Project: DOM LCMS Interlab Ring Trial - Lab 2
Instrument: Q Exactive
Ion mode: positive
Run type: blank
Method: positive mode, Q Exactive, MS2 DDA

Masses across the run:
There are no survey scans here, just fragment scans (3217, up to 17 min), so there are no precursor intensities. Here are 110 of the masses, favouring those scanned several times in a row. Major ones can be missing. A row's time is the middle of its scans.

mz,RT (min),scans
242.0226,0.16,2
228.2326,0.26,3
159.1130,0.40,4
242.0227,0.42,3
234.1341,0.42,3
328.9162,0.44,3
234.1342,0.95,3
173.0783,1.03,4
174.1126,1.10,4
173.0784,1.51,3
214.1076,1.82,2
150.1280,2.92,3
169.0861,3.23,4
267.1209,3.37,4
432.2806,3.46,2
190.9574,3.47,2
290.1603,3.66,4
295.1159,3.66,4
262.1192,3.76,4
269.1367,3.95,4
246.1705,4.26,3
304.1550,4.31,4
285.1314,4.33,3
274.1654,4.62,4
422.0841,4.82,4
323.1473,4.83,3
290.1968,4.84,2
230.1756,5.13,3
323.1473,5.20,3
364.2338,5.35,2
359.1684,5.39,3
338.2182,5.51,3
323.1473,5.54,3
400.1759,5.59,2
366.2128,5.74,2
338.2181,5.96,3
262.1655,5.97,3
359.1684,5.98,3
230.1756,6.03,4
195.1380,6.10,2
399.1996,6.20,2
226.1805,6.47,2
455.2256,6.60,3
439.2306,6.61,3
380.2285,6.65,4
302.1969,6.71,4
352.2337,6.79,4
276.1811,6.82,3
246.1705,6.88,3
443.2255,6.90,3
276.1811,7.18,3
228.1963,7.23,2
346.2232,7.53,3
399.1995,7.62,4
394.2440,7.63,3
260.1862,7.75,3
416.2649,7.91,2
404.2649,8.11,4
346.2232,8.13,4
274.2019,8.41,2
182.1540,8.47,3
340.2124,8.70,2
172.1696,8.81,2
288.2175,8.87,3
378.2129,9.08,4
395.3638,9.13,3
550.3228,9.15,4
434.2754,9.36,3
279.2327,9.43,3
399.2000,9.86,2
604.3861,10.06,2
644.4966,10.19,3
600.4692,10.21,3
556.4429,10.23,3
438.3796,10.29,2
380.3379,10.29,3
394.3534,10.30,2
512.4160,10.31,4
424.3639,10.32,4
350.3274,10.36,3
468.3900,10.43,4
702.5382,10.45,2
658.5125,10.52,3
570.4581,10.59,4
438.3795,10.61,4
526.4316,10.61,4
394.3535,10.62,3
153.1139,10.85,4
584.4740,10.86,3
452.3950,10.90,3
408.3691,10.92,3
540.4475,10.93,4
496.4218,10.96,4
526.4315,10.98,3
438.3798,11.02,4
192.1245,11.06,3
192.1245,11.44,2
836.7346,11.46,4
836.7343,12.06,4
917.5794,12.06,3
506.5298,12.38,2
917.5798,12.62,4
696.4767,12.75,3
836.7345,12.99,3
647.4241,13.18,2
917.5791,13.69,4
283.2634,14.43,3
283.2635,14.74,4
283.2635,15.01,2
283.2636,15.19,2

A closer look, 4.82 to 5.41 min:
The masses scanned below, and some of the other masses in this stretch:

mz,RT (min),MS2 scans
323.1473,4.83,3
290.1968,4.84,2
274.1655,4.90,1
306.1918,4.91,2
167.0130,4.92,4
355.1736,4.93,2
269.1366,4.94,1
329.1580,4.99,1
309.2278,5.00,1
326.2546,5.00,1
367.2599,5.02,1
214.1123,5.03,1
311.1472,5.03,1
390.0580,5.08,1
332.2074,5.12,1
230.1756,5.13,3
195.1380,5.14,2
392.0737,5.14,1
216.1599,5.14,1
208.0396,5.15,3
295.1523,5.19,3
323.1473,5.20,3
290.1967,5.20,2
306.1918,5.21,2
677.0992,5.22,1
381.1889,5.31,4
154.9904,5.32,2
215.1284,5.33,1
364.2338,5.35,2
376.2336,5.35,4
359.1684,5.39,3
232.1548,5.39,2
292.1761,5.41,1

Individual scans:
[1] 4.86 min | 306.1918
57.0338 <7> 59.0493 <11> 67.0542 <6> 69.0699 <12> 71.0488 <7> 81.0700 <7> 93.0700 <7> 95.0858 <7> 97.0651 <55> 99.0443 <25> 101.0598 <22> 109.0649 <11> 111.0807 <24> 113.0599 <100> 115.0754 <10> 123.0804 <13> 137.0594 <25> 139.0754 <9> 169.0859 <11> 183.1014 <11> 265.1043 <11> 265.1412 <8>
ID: C14H28NO6+; most likely C14H24O6 as [M+NH4]+. No structure assigned. Estimated probability 0.92.
Annotated peaks:
139.0754 = C8H11O2+
137.0594 = C8H9O2+
115.0754 = C6H11O2+
113.0599 = C6H9O2+
111.0807 = C7H11O+
109.0649 = C7H9O+
101.0598 = C5H9O2+
99.0443 = C5H7O2+
97.0651 = C6H9O+
95.0858 = C7H11+
93.0700 = C7H9+
81.0700 = C6H9+
71.0488 = C4H7O+
69.0699 = C5H9+
67.0542 = C5H7+
59.0493 = C3H7O+
57.0338 = C3H5O+

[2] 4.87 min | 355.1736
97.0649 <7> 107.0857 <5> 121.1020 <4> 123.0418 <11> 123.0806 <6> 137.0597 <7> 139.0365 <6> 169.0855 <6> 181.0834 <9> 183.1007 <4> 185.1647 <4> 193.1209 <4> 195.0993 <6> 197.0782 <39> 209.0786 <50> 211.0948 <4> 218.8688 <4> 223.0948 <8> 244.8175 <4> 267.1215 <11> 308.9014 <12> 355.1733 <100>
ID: C16H28NaO7+; most likely C16H28O7 as [M+Na]+. No structure assigned. Estimated probability 0.83.
Annotated peaks:
355.1733 = C16H28NaO7+ (precursor)
267.1215 = C12H20NaO5+ (C4H8O2 lost)
223.0948 = C10H16NaO4+
211.0948 = C9H16NaO4+
209.0786 = C9H14NaO4+
197.0782 = C8H14NaO4+
195.0993 = C9H16NaO3+
193.1209 = C10H18NaO2+
181.0834 = C8H14NaO3+
169.0855 = C9H13O3+
139.0365 = C5H8NaO3+
137.0597 = C8H9O2+
123.0418 = C5H8NaO2+
107.0857 = C8H11+
97.0649 = C6H9O+

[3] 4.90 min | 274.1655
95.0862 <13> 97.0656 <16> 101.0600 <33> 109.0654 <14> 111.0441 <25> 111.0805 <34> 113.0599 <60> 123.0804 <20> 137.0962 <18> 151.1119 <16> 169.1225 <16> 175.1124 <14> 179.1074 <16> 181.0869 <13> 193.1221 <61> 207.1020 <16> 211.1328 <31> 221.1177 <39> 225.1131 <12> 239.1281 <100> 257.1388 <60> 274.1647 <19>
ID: The ion is C13H24NO5+. Estimated probability 1.00.
Annotated peaks:
274.1647 = C13H24NO5+ (precursor)
257.1388 = C13H21O5+ (NH3 lost)
239.1281 = C13H19O4+ (H2O + NH3 lost)
225.1131 = C12H17O4+
221.1177 = C13H17O3+ (2 H2O + NH3 lost)
211.1328 = C12H19O3+ (CH5NO2 lost)
207.1020 = C12H15O3+
193.1221 = C12H17O2+
181.0869 = C10H13O3+
179.1074 = C11H15O2+
175.1124 = C12H15O+
169.1225 = C10H17O2+
151.1119 = C10H15O+
113.0599 = C6H9O2+
111.0805 = C7H11O+
111.0441 = C6H7O2+
109.0654 = C7H9O+
101.0600 = C5H9O2+
97.0656 = C6H9O+
95.0862 = C7H11+

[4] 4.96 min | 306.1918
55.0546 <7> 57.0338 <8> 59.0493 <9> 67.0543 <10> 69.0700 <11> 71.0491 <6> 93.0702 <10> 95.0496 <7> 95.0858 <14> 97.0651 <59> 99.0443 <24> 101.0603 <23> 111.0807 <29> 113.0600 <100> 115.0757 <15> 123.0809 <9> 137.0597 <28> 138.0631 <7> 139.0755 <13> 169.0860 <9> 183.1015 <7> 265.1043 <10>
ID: C14H28NO6+; most likely C14H24O6 as [M+NH4]+. No structure assigned. Estimated probability 0.92.
Annotated peaks:
139.0755 = C8H11O2+
137.0597 = C8H9O2+
115.0757 = C6H11O2+
113.0600 = C6H9O2+
111.0807 = C7H11O+
101.0603 = C5H9O2+
99.0443 = C5H7O2+
97.0651 = C6H9O+
95.0858 = C7H11+
95.0496 = C6H7O+
93.0702 = C7H9+
71.0491 = C4H7O+
69.0700 = C5H9+
67.0543 = C5H7+
59.0493 = C3H7O+
57.0338 = C3H5O+
55.0546 = C4H7+

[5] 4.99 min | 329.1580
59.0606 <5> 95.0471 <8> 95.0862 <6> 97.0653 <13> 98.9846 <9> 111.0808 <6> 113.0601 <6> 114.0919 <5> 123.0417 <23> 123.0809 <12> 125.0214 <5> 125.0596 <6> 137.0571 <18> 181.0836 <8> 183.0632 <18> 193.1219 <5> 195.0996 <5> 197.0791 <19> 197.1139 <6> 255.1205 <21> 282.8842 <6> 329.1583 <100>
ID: C14H26NaO7+; most likely C14H26O7 as [M+Na]+. No structure assigned. Estimated probability 0.76.
Annotated peaks:
329.1583 = C14H26NaO7+ (precursor)
255.1205 = C11H20NaO5+ (C3H6O2 lost)
197.0791 = C8H14NaO4+
195.0996 = C9H16NaO3+
193.1219 = C12H17O2+
183.0632 = C7H12NaO4+
181.0836 = C8H14NaO3+
137.0571 = C6H10NaO2+
125.0596 = C7H9O2+
125.0214 = C4H6NaO3+
123.0417 = C5H8NaO2+
113.0601 = C6H9O2+
111.0808 = C7H11O+
97.0653 = C6H9O+
95.0862 = C7H11+
95.0471 = C4H8NaO+

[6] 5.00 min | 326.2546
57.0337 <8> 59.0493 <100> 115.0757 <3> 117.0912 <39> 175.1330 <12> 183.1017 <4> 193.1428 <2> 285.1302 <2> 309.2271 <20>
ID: [M+NH4]+ of C15H32O6; best candidate, uncertain: PPG (5), CC(O)COC(C)COC(C)COC(C)COC(C)CO. Estimated probability 0.53.
Annotated peaks:
309.2271 = C15H33O6+ (NH3 lost)
175.1330 = C9H19O3+
117.0912 = C6H13O2+
59.0493 = C3H7O+
57.0337 = C3H5O+
Possible structures for C15H32O6 [M+NH4]+ (probability):
PPG (5), CC(O)COC(C)COC(C)COC(C)COC(C)CO (0.53)
OCCCOCCCOCCCOCCCOCCCO (0.09)
CC(O)COCC(C)OC(C)COCC(C)OC(C)CO (0.03)
other (0.35)

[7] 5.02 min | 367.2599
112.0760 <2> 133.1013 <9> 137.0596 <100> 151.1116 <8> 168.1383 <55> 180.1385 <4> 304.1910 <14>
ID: C20H35N2O4+; most likely C20H31NO4 as [M+NH4]+. No structure assigned. Estimated probability 0.73.
Annotated peaks:
304.1910 = C18H26NO3+
180.1385 = C11H18NO+
168.1383 = C10H18NO+
151.1116 = C10H15O+
137.0596 = C8H9O2+
133.1013 = C10H13+

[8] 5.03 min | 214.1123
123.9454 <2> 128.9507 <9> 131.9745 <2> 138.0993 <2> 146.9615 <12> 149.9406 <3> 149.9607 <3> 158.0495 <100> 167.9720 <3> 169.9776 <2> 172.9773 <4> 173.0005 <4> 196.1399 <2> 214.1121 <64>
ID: [M+H]+ of C8H15N5S; best candidate, uncertain: CSc1nc(N)nc(NC(C)(C)C)n1. Estimated probability 0.60.
Possible structures for C8H15N5S [M+H]+ (probability):
CSc1nc(N)nc(NC(C)(C)C)n1 (0.60)
other (0.40)

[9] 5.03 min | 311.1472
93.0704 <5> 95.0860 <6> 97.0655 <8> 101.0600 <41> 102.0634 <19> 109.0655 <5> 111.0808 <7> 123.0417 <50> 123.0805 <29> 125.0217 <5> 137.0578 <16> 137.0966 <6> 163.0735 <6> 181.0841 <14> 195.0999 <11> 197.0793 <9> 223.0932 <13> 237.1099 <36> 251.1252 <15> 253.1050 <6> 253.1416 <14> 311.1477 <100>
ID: Tentative composition C14H24NaO6+. A better scan would help confirm this. Estimated probability 0.71.
Annotated peaks:
311.1477 = C14H24NaO6+ (precursor)
253.1416 = C12H22NaO4+ (C2H2O2 lost)
253.1050 = C11H18NaO5+ (C3H6O lost)
251.1252 = C12H20NaO4+ (C2H4O2 lost)
237.1099 = C11H18NaO4+ (C3H6O2 lost)
197.0793 = C8H14NaO4+
195.0999 = C9H16NaO3+
181.0841 = C8H14NaO3+
163.0735 = C8H12NaO2+
137.0578 = C6H10NaO2+
125.0217 = C4H6NaO3+
123.0417 = C5H8NaO2+
111.0808 = C7H11O+
109.0655 = C7H9O+
101.0600 = C5H9O2+
97.0655 = C6H9O+
95.0860 = C7H11+
93.0704 = C7H9+

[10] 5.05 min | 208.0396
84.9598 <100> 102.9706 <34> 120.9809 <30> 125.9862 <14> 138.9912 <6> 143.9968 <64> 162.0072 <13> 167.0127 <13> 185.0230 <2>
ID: Reads as calcium adduct ion (CaC7H10N3O2+). Estimated probability 0.80.

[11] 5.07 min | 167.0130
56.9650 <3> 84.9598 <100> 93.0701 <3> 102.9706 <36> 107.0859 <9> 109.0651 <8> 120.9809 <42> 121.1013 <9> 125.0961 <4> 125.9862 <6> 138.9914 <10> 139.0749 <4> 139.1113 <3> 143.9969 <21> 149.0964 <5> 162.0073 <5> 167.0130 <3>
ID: Reads as inorganic or metal-containing ion. Estimated probability 0.80.

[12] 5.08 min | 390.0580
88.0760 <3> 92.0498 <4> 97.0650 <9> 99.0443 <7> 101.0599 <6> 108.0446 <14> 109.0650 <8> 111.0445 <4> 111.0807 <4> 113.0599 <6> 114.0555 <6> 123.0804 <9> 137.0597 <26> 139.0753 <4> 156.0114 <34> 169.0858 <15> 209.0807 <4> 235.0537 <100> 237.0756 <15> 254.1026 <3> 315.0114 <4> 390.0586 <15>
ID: Tentative formulas, best first: C17H16N3O4S2+, score 0.81. Top candidate: [M+H]+ of C17H15N3O4S2. Assuming C17H16N3O4S2+: peaks explained: 235.0537 C11H11N2O2S+, 209.0807 C11H13O4+, 156.0114 C6H6NO2S+, 137.0597 C8H9O2+, 114.0555 C5H8NO2+, 113.0599 C6H9O2+, 111.0445 C6H7O2+, 109.0650 C7H9O+, 108.0446 C6H6NO+, 101.0599 C5H9O2+, 99.0443 C5H7O2+, 97.0650 C6H9O+.

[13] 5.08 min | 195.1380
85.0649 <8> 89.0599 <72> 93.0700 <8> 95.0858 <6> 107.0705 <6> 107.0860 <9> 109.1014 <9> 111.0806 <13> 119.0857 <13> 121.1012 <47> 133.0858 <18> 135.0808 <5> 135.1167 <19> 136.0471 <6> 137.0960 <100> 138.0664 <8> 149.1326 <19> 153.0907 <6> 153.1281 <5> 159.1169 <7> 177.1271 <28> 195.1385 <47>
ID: C12H19O2+; most likely C12H18O2 as [M+H]+. No structure assigned. Estimated probability 0.86.
Annotated peaks:
195.1385 = C12H19O2+ (precursor)
177.1271 = C12H17O+ (H2O lost)
159.1169 = C12H15+ (2 H2O lost)
153.1281 = C10H17O+ (C2H2O lost)
153.0907 = C9H13O2+ (C3H6 lost)
149.1326 = C11H17+ (CH2O2 lost)
135.1167 = C10H15+ (C2H4O2 lost)
135.0808 = C9H11O+ (C3H8O lost)
119.0857 = C9H11+ (C3H8O2 lost)
111.0806 = C7H11O+ (C5H8O lost)
109.1014 = C8H13+ (C4H6O2 lost)
107.0860 = C8H11+ (C4H8O2 lost)
95.0858 = C7H11+
93.0700 = C7H9+
85.0649 = C5H9O+

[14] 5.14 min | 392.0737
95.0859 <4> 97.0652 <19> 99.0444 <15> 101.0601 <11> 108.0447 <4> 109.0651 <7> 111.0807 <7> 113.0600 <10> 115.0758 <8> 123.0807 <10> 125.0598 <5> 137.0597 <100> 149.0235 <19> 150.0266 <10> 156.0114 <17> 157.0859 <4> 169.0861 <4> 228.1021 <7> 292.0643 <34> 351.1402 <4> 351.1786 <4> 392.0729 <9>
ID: C17H18N3O4S2+; most likely C17H17N3O4S2 as [M+H]+. No structure assigned. Estimated probability 0.75. Class: Benzene and substituted derivatives.
Annotated peaks:
392.0729 = C17H18N3O4S2+ (precursor)
292.0643 = C14H14NO4S+
228.1021 = C14H14NO2+
157.0859 = C8H13O3+
156.0114 = C6H6NO2S+
149.0235 = C8H5O3+
137.0597 = C8H9O2+
125.0598 = C7H9O2+
115.0758 = C6H11O2+
113.0600 = C6H9O2+
111.0807 = C7H11O+
109.0651 = C7H9O+
101.0601 = C5H9O2+
99.0444 = C5H7O2+
97.0652 = C6H9O+
95.0859 = C7H11+
Possible structures for C17H17N3O4S2 [M+H]+ (probability):
COc1cccc(CNc2ccc(S(=O)(=O)Nc3nccs3)cc2)c1O (0.38)
COc1ccc(O)c(CNc2ccc(S(=O)(=O)Nc3nccs3)cc2)c1 (0.11)
COc1ccc(CNc2ccc(S(=O)(=O)Nc3nccs3)cc2)c(O)c1 (0.06)
COc1cccc(O)c1CNc1ccc(S(=O)(=O)Nc2nccs2)cc1 (0.04)
COc1ccc(CNc2ccc(S(=O)(=O)Nc3nccs3)cc2)cc1O (0.04)
other (0.37)

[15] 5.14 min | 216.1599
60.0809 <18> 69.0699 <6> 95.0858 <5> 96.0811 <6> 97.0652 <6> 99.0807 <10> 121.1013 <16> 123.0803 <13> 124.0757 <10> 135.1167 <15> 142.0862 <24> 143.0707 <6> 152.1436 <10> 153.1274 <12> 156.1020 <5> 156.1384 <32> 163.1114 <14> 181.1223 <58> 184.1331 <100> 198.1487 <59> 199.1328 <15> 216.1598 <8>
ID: C11H22NO3+; most likely C11H21NO3 as [M+H]+. No structure assigned. Estimated probability 0.84.
Annotated peaks:
216.1598 = C11H22NO3+ (precursor)
199.1328 = C11H19O3+ (NH3 lost)
198.1487 = C11H20NO2+ (H2O lost)
184.1331 = C10H18NO2+ (CH4O lost)
181.1223 = C11H17O2+ (H2O + NH3 lost)
163.1114 = C11H15O+ (2 H2O + NH3 lost)
156.1384 = C9H18NO+ (C2H4O2 lost)
156.1020 = C8H14NO2+ (C3H8O lost)
153.1274 = C10H17O+ (CH5NO2 lost)
152.1436 = C10H18N+ (CH2O2 + H2O lost)
143.0707 = C7H11O3+ (C4H11N lost)
142.0862 = C7H12NO2+ (C4H10O lost)
135.1167 = C10H15+
99.0807 = C6H11O+
97.0652 = C6H9O+
96.0811 = C6H10N+
95.0858 = C7H11+
69.0699 = C5H9+
60.0809 = C3H10N+
Possible structures for C11H21NO3 [M+H]+ (probability):
8-oxo-8-(propylamino)octanoic acid, CCCNC(=O)CCCCCCC(=O)O (0.31)
other (0.69)

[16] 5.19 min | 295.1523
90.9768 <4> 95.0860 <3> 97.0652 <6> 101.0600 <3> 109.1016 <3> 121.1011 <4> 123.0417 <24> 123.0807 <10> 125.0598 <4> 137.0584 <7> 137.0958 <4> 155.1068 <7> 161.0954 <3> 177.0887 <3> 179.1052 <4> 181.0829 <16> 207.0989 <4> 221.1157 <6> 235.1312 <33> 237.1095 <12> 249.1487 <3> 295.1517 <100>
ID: C14H24NaO5+; most likely C14H24O5 as [M+Na]+. No structure assigned. Estimated probability 0.72.
Annotated peaks:
295.1517 = C14H24NaO5+ (precursor)
237.1095 = C11H18NaO4+ (C3H6O lost)
235.1312 = C12H20NaO3+ (C2H4O2 lost)
221.1157 = C11H18NaO3+ (C3H6O2 lost)
207.0989 = C10H16NaO3+ (C4H8O2 lost)
181.0829 = C8H14NaO3+
179.1052 = C9H16NaO2+
177.0887 = C9H14NaO2+
161.0954 = C11H13O+
155.1068 = C9H15O2+
137.0584 = C6H10NaO2+
125.0598 = C7H9O2+
123.0417 = C5H8NaO2+
109.1016 = C8H13+
101.0600 = C5H9O2+
97.0652 = C6H9O+
95.0860 = C7H11+

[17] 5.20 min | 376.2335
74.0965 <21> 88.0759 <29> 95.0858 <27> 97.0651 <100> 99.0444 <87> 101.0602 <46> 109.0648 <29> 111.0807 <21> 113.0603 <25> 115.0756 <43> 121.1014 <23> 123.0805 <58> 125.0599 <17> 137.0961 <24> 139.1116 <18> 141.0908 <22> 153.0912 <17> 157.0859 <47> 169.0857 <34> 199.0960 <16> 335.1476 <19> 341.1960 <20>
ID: The ion is C18H34NO7+. Estimated probability 0.98.
Annotated peaks:
341.1960 = C18H29O6+ (H2O + NH3 lost)
199.0960 = C10H15O4+
169.0857 = C9H13O3+
157.0859 = C8H13O3+
153.0912 = C9H13O2+
141.0908 = C8H13O2+
139.1116 = C9H15O+
125.0599 = C7H9O2+
115.0756 = C6H11O2+
113.0603 = C6H9O2+
111.0807 = C7H11O+
109.0648 = C7H9O+
101.0602 = C5H9O2+
99.0444 = C5H7O2+
97.0651 = C6H9O+
95.0858 = C7H11+

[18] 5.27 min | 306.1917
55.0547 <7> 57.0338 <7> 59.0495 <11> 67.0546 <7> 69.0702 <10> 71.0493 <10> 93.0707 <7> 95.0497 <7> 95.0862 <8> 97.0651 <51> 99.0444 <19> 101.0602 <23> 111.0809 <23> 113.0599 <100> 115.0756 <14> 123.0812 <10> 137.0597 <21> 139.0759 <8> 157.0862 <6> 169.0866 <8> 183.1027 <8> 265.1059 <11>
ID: C14H28NO6+; most likely C14H24O6 as [M+NH4]+. No structure assigned. Estimated probability 0.92.
Annotated peaks:
157.0862 = C8H13O3+
139.0759 = C8H11O2+
137.0597 = C8H9O2+
115.0756 = C6H11O2+
113.0599 = C6H9O2+
111.0809 = C7H11O+
101.0602 = C5H9O2+
99.0444 = C5H7O2+
97.0651 = C6H9O+
95.0862 = C7H11+
95.0497 = C6H7O+
93.0707 = C7H9+
71.0493 = C4H7O+
69.0702 = C5H9+
67.0546 = C5H7+
59.0495 = C3H7O+
57.0338 = C3H5O+
55.0547 = C4H7+

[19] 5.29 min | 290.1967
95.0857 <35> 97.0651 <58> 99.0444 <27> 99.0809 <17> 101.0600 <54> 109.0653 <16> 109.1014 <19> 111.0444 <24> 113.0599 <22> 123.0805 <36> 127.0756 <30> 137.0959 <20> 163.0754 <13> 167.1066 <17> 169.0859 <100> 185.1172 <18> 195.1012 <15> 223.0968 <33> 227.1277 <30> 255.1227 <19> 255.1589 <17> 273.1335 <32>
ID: C14H28NO5+; most likely C14H24O5 as [M+NH4]+. No structure assigned. Estimated probability 0.87.
Annotated peaks:
255.1589 = C14H23O4+ (H2O + NH3 lost)
227.1277 = C12H19O4+
195.1012 = C11H15O3+
185.1172 = C10H17O3+
127.0756 = C7H11O2+
113.0599 = C6H9O2+
111.0444 = C6H7O2+
109.1014 = C8H13+
109.0653 = C7H9O+
101.0600 = C5H9O2+
99.0809 = C6H11O+
99.0444 = C5H7O2+
97.0651 = C6H9O+
95.0857 = C7H11+

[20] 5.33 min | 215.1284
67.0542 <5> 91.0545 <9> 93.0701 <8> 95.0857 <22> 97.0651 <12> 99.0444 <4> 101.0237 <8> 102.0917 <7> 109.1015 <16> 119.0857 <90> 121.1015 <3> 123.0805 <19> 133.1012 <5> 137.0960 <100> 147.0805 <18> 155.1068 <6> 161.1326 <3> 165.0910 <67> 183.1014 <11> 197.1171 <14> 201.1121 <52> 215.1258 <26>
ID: The ion is C11H19O4+. Estimated probability 1.00.
Annotated peaks:
215.1258 = C11H19O4+ (precursor)
201.1121 = C10H17O4+ (CH2 lost)
197.1171 = C11H17O3+ (H2O lost)
183.1014 = C10H15O3+ (CH4O lost)
165.0910 = C10H13O2+
155.1068 = C9H15O2+ (C2H4O2 lost)
147.0805 = C10H11O+
133.1012 = C10H13+
119.0857 = C9H11+
109.1015 = C8H13+
101.0237 = C4H5O3+
99.0444 = C5H7O2+
97.0651 = C6H9O+
95.0857 = C7H11+
93.0701 = C7H9+
91.0545 = C7H7+
67.0542 = C5H7+

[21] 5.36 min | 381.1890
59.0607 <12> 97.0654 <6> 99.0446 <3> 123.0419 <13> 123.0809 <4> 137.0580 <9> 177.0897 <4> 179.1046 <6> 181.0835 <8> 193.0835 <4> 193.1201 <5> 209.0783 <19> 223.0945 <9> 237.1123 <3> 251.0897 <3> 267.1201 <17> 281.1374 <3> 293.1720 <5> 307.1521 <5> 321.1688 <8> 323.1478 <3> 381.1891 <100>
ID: C18H30NaO7+; most likely C18H30O7 as [M+Na]+. No structure assigned. Estimated probability 0.95.
Annotated peaks:
381.1891 = C18H30NaO7+ (precursor)
323.1478 = C15H24NaO6+ (C3H6O lost)
321.1688 = C16H26NaO5+ (C2H4O2 lost)
307.1521 = C15H24NaO5+ (C3H6O2 lost)
293.1720 = C15H26NaO4+ (C3H4O3 lost)
281.1374 = C13H22NaO5+
267.1201 = C12H20NaO5+
251.0897 = C11H16NaO5+
237.1123 = C13H17O4+
223.0945 = C10H16NaO4+
209.0783 = C9H14NaO4+
193.1201 = C10H18NaO2+
193.0835 = C9H14NaO3+
181.0835 = C8H14NaO3+
179.1046 = C9H16NaO2+
177.0897 = C9H14NaO2+
137.0580 = C6H10NaO2+
123.0419 = C5H8NaO2+
99.0446 = C5H7O2+
97.0654 = C6H9O+

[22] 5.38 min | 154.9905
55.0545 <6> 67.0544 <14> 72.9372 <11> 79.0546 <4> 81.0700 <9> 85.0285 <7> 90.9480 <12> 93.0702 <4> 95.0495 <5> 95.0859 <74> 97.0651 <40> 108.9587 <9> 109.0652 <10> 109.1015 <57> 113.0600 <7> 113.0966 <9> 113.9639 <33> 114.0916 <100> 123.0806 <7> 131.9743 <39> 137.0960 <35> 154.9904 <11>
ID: Reads as iron adduct ion (FeC4H7N2O+). A better scan would help confirm this. Estimated probability 0.90.

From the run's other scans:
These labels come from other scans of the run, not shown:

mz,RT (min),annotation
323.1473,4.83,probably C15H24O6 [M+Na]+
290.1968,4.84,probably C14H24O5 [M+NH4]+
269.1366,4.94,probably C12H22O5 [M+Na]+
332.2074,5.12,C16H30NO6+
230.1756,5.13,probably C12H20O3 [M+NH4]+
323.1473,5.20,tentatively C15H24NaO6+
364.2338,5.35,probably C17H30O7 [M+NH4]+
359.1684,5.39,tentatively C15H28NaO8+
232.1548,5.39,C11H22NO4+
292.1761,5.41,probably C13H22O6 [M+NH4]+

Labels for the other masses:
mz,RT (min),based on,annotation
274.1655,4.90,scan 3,C13H24NO5+
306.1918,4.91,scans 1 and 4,probably C14H24O6 [M+NH4]+
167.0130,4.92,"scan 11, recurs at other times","probably an inorganic or metal-containing ion (perhaps background, or a peak's tail)"
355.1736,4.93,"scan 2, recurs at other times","probably C16H28O7 [M+Na]+ (perhaps background, or a peak's tail)"
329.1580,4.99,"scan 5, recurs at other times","probably C14H26O7 [M+Na]+ (perhaps background, or a peak's tail)"
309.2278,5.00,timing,"probably [M+H]+ of the molecule that gives 326.2546 (tentatively PPG (5)), usually a lab contaminant"
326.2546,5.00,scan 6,"tentatively PPG (5), C15H32O6 [M+NH4]+, usually a lab contaminant"
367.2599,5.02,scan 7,probably C20H31NO4 [M+NH4]+
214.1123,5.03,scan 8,"tentatively CSc1nc(N)nc(NC(C)(C)C)n1, C8H15N5S [M+H]+"
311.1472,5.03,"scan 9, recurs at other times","tentatively C14H24NaO6+ (perhaps background, or a peak's tail)"
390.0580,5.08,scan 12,no label
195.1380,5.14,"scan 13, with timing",probably [M+H-H2O]+ of the molecule that gives 230.1756 (C12H20O3)
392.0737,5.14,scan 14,probably C17H17N3O4S2 [M+H]+
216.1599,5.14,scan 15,probably C11H21NO3 [M+H]+
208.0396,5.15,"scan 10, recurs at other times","probably a calcium adduct ion (perhaps background, or a peak's tail)"
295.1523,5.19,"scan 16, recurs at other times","probably C14H24O5 [M+Na]+ (perhaps background, or a peak's tail)"
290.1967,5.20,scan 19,probably C14H24O5 [M+NH4]+
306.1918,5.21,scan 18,probably C14H24O6 [M+NH4]+
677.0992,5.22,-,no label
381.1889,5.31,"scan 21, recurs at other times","probably C18H30O7 [M+Na]+ (perhaps background, or a peak's tail)"
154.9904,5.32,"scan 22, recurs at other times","probably an iron adduct ion (perhaps background, or a peak's tail)"
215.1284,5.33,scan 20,C11H19O4+
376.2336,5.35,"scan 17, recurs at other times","C18H34NO7+ (perhaps background, or a peak's tail)"

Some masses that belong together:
- At 5.00 min, 2 masses probably come from one molecule, tentatively PPG (5) (C15H32O6), usually a lab contaminant: 326.2546 [M+NH4]+ and 309.2278 [M+H]+.
- At 5.13 min, 2 masses probably come from one molecule, C12H20O3: 230.1756 [M+NH4]+ and 195.1380 [M+H-H2O]+.